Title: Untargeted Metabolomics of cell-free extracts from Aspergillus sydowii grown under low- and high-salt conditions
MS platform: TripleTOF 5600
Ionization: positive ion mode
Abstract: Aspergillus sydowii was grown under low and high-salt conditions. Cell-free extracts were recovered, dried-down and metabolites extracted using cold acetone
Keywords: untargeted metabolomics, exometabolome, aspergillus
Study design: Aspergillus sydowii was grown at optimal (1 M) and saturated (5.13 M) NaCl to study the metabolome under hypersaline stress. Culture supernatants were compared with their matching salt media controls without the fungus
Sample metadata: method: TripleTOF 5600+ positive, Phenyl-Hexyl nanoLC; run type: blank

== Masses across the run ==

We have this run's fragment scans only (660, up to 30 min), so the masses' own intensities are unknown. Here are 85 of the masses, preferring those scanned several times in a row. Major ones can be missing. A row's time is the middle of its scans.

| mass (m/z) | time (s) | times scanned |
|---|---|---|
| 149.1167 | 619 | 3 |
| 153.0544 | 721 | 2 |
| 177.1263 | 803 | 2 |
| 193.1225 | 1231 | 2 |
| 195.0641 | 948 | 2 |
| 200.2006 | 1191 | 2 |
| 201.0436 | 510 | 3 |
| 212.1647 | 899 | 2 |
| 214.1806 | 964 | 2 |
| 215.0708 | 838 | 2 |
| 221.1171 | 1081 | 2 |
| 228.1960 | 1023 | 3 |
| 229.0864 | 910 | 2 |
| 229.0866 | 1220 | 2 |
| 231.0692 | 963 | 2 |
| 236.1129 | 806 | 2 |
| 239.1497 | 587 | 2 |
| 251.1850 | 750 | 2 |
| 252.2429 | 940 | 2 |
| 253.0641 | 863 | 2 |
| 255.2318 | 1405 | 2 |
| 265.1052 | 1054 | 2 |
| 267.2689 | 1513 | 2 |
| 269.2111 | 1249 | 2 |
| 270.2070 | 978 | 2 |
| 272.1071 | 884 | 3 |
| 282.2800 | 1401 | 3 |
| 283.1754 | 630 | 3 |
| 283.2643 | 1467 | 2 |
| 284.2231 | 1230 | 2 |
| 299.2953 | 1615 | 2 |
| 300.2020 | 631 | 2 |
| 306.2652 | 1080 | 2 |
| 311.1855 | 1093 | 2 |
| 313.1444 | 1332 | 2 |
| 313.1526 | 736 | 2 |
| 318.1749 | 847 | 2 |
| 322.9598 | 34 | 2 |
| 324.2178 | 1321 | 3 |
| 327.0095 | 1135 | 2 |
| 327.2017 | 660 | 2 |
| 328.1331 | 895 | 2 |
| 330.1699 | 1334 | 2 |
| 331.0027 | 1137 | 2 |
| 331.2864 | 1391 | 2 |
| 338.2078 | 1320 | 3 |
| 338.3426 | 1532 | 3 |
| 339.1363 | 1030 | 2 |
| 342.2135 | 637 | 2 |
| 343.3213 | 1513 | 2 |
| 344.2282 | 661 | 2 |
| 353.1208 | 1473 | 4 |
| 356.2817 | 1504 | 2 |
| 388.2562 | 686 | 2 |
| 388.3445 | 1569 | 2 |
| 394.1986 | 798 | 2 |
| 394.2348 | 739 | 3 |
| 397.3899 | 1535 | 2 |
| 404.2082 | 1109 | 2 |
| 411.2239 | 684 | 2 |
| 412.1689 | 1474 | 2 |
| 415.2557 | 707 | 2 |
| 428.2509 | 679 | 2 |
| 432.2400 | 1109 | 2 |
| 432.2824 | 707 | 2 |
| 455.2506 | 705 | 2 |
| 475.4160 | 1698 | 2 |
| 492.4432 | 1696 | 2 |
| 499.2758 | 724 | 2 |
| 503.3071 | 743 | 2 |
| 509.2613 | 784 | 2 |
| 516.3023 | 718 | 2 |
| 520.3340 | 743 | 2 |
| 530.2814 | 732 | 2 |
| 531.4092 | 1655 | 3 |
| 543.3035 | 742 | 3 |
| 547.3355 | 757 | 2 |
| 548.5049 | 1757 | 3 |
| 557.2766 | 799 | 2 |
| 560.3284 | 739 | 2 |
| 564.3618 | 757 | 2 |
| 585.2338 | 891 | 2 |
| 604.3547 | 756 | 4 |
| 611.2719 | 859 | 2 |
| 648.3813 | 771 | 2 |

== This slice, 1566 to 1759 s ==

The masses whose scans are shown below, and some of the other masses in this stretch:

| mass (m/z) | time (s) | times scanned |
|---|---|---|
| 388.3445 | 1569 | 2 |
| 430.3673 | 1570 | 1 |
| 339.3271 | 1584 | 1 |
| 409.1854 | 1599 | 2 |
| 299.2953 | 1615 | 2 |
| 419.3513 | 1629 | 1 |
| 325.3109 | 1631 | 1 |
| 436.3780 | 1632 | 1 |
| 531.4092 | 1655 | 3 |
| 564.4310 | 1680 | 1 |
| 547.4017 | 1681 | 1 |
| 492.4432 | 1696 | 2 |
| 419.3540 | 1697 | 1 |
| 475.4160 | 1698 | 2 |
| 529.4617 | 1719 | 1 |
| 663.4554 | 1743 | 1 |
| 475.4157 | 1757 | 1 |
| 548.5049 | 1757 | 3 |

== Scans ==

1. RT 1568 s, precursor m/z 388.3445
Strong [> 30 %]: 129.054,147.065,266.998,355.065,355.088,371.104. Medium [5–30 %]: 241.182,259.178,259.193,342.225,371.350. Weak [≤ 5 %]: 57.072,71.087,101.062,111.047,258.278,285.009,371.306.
Best ion formula, uncertain: C22H46NO4+. A better scan would help confirm this. Much of the strong signal is not assigned to this ion.

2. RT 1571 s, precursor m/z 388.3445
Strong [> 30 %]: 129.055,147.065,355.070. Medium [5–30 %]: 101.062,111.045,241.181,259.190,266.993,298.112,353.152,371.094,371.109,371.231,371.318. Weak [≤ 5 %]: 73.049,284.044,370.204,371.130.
Likely formula C22H42O4 ([M+NH4]+, ion C22H46NO4+). Estimated probability 0.91. Likely class: Fatty Acyls.
Peaks: 101.062 = C5H9O2+ | 111.045 = C6H7O2+ | 129.055 = C6H9O3+ | 147.065 = C6H11O4+ | 259.190 = C14H27O4+ | 371.318 = C22H43O4+ (NH3 lost)

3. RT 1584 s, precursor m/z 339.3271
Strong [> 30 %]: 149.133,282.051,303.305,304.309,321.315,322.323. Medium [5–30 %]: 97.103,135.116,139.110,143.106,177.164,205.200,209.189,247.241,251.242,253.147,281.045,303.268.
Composition C22H43O2+; not identified further. Estimated probability 0.99.
Peaks: 97.103 = C7H13+ | 135.116 = C10H15+ | 143.106 = C8H15O2+ | 149.133 = C11H17+ | 177.164 = C13H21+ | 209.189 = C14H25O+ | 303.305 = C22H39+ (2 H2O lost) | 321.315 = C22H41O+ (H2O lost)

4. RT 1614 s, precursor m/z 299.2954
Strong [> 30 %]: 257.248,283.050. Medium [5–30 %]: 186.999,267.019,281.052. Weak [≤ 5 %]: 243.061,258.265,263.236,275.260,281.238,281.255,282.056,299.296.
Composition C19H39O2+; not identified further. Much of the strong signal is not assigned to this ion.

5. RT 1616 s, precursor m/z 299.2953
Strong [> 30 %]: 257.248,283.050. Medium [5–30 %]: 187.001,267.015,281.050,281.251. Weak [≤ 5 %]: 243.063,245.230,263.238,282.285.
Composition C19H39O2+; not identified further. Much of the strong signal is not assigned to this ion.

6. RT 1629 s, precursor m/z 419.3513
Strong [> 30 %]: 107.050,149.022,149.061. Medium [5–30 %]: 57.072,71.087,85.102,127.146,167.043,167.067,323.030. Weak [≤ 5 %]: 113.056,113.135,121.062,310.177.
Fragments with one fitting formula: 85.102 C6H13+, 71.087 C5H11+.

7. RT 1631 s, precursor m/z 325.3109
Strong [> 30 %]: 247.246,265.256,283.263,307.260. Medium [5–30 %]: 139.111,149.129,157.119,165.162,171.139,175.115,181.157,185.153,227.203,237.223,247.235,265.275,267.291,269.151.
Likely formula C21H40O2 ([M+H]+, ion C21H41O2+).

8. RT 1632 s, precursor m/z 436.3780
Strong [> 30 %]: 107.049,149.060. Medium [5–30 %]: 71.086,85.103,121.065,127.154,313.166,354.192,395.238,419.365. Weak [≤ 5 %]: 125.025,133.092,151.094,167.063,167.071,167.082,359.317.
Best ion formula, uncertain: C27H50NO3+. Another ion of the same compound would help confirm this. Estimated probability 0.54.
Peaks: 71.086 = C5H11+ | 107.049 = C7H7O+ | 121.065 = C8H9O+ | 149.060 = C9H9O2+ | 167.071 = C9H11O3+

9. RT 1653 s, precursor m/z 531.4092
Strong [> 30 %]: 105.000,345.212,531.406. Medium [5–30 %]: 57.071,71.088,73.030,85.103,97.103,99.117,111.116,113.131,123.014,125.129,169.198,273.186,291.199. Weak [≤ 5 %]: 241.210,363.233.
[M+H]+ of C30H58O5S; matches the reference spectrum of CCCCCCCCCCCCOC(=O)CCSCCC(=O)OCCCCCCC(O)CCCCC. The spectrum does not place double bonds or branches.
Peaks: 73.030 = C3H5O2+ | 97.103 = C7H13+ | 99.117 = C7H15+ | 105.000 = C3H5O2S+ | 111.116 = C8H15+ | 273.186 = C18H25O2+ | 345.212 = C18H33O4S+ | 531.406 = precursor

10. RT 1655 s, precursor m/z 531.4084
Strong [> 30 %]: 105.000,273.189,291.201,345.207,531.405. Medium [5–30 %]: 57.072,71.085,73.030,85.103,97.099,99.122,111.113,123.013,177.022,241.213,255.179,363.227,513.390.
Likely formula C30H58O5S ([M+H]+, ion C30H59O5S+). Estimated probability 0.92. Likely class: Carboxylic acids and derivatives.
Peaks: 57.072 = C4H9+ | 71.085 = C5H11+ | 73.030 = C3H5O2+ | 85.103 = C6H13+ | 105.000 = C3H5O2S+ | 177.022 = C6H9O4S+ | 255.179 = C15H27OS+ | 291.201 = C15H31O3S+ | 531.405 = precursor
Structure candidates for C30H58O5S [M+H]+, most likely first: 14% CCCCCCCCCCCCOC(=O)CCSCCC(=O)OCCCCCCCCCCCCO (in silico) | 13% Didodecyl 3,3'-sulphinylbispropionate, CCCCCCCCCCCCOC(=O)CC[S+]([O-])CCC(=O)OCCCCCCCCCCCC | 8% CCCCCCCCCCCCOC(=O)CCSCCC(=O)OCCCCCCC(O)CCCCC | 65% not listed

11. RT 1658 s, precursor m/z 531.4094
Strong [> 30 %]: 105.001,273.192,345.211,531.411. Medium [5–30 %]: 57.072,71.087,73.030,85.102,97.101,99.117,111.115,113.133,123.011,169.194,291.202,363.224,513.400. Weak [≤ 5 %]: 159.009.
Level 2: C30H58O5S | [M+H]+ | CCCCCCCCCCCCOC(=O)CCSCCC(=O)OCCCCCCC(O)CCCCC Chain, branch and double-bond positions are not determined.
Peaks: 71.087 = C5H11+ | 73.030 = C3H5O2+ | 85.102 = C6H13+ | 97.101 = C7H13+ | 99.117 = C7H15+ | 105.001 = C3H5O2S+ | 113.133 = C8H17+ | 123.011 = C3H7O3S+ | 273.192 = C15H29O2S+ | 291.202 = C15H31O3S+ | 345.211 = C18H33O4S+ | 363.224 = C18H35O5S+ | 531.411 = precursor

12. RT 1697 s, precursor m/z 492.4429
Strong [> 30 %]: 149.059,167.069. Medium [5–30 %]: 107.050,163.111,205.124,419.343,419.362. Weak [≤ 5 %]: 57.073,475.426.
[M+NH4]+ of C31H54O3; a weak lead is octadecyl 3-(3-tert-butyl-4-hydroxyphenyl)propanoate, CCCCCCCCCCCCCCCCCCOC(=O)CCc1ccc(O)c(C(C)(C)C)c1 or something close to it. Estimated probability 0.67. Likely class: Fatty Acyls.
Peaks: 107.050 = C7H7O+ | 149.059 = C9H9O2+ | 163.111 = C11H15O+ | 205.124 = C13H17O2+

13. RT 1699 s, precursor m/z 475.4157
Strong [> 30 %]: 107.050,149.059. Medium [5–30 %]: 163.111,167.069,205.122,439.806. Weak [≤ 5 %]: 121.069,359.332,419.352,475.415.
Comes out with scan 12, and the two masses fit one molecule, C31H54O3, as [M+NH4]+ there and [M+H]+ here. [M+H]+ of C31H54O3; a weak lead is octadecyl 3-(3-tert-butyl-4-hydroxyphenyl)propanoate, CCCCCCCCCCCCCCCCCCOC(=O)CCc1ccc(O)c(C(C)(C)C)c1 or something close to it. Estimated probability 0.52. Likely class: Fatty Acyls.
Peaks: 107.050 = C7H7O+ | 149.059 = C9H9O2+ | 163.111 = C11H15O+ | 205.122 = C13H17O2+ | 475.415 = precursor
Structure candidates for C31H54O3 [M+H]+, most likely first: 43% octadecyl 3-(3-tert-butyl-4-hydroxyphenyl)propanoate, CCCCCCCCCCCCCCCCCCOC(=O)CCc1ccc(O)c(C(C)(C)C)c1 | 4% tetradecyl 3-(3,5-ditert-butyl-4-hydroxyphenyl)propanoate, CCCCCCCCCCCCCCOC(=O)CCc1cc(C(C)(C)C)c(O)c(C(C)(C)C)c1 | 53% not listed

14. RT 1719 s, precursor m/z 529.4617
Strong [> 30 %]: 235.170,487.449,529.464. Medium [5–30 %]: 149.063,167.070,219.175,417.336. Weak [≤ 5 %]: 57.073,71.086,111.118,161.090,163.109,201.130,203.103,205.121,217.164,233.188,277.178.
Best ion formula, uncertain: C35H61O3+. Estimated probability 0.66.
Peaks: 167.070 = C9H11O3+ | 201.130 = C14H17O+ | 219.175 = C15H23O+ | 235.170 = C15H23O2+ | 417.336 = C27H45O3+ | 487.449 = C33H59O2+ (C2H2O lost) | 529.464 = precursor
Structure candidates for C35H60O3 [M+H]+, most likely first: 12% CCCCCCCCCCCCCCCCCCOC(=O)C=Cc1cc(C(C)(C)C)c(O)c(C(C)(C)C)c1 | 88% not listed

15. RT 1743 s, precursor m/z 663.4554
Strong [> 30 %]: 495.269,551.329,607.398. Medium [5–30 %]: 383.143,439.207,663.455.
C42H63O4P, seen as [M+H]+. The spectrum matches Tris(2,4-di-tert-butylphenyl)phosphate, CC(C)(C)c1ccc(OP(=O)(Oc2ccc(C(C)(C)C)cc2C(C)(C)C)Oc2ccc(C(C)(C)C)cc2C(C)(C)C)c(C(C)(C)C)c1 (MSI level 2). (Organic phosphoric acids and derivatives).
Peaks: 383.143 = C22H24O4P+ | 439.207 = C26H32O4P+ | 495.269 = C30H40O4P+ | 551.329 = C34H48O4P+ | 663.455 = precursor

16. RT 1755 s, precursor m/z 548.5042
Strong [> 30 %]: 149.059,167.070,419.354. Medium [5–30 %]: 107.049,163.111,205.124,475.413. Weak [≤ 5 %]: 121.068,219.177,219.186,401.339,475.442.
Likely Irganox 1076, CCCCCCCCCCCCCCCCCCOC(=O)CCc1cc(C(C)(C)C)c(O)c(C(C)(C)C)c1 or a close isomer (C35H62O3, [M+NH4]+). Estimated probability 0.73.
Peaks: 107.049 = C7H7O+ | 149.059 = C9H9O2+ | 167.070 = C9H11O3+ | 205.124 = C13H17O2+ | 419.354 = C27H47O3+

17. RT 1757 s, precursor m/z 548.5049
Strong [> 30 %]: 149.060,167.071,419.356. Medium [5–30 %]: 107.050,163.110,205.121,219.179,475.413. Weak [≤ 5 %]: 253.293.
Likely Irganox 1076, CCCCCCCCCCCCCCCCCCOC(=O)CCc1cc(C(C)(C)C)c(O)c(C(C)(C)C)c1 or a close isomer (C35H62O3, [M+NH4]+). Estimated probability 0.76. Likely class: Fatty Acyls.
Peaks: 107.050 = C7H7O+ | 149.060 = C9H9O2+ | 167.071 = C9H11O3+ | 419.356 = C27H47O3+ | 475.413 = C31H55O3+ (C4H11N lost)

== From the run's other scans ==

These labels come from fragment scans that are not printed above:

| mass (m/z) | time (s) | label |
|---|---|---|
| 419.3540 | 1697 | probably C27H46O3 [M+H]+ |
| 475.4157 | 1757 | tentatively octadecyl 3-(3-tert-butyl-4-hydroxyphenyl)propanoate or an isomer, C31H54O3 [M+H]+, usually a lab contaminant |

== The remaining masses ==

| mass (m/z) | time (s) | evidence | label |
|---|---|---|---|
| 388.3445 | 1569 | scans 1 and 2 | probably C22H42O4 [M+NH4]+ |
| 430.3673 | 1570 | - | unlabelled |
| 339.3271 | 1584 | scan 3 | C22H43O2+ |
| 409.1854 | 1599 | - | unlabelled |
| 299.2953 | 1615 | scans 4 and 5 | probably C19H39O2+ (the spectrum may be mixed) |
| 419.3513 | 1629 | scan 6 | unlabelled |
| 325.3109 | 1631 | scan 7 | probably C21H40O2 [M+H]+ |
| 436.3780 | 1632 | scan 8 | tentatively C27H50NO3+ |
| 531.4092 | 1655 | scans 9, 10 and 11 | putatively CCCCCCCCCCCCOC(=O)CCSCCC(=O)OCCCCCCC(O)CCCCC or an isomer, C30H58O5S [M+H]+, usually a lab contaminant |
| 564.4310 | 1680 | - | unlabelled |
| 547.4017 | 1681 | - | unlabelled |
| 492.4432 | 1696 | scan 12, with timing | probably [M+NH4]+ of the molecule that gives 475.4160 (C31H54O3), usually a lab contaminant |
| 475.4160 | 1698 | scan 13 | tentatively octadecyl 3-(3-tert-butyl-4-hydroxyphenyl)propanoate or an isomer, C31H54O3 [M+H]+, usually a lab contaminant |
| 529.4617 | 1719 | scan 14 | tentatively C35H61O3+ |
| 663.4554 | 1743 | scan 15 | putatively Tris(2,4-di-tert-butylphenyl)phosphate, C42H63O4P [M+H]+, usually a lab contaminant |
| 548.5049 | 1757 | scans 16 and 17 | likely Irganox 1076 or an isomer, C35H62O3 [M+NH4]+, usually a lab contaminant |

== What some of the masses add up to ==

- At 1698 s, 2 masses probably come from one molecule, tentatively octadecyl 3-(3-tert-butyl-4-hydroxyphenyl)propanoate or an isomer (C31H54O3), usually a lab contaminant: 475.4160 [M+H]+ and 492.4432 [M+NH4]+.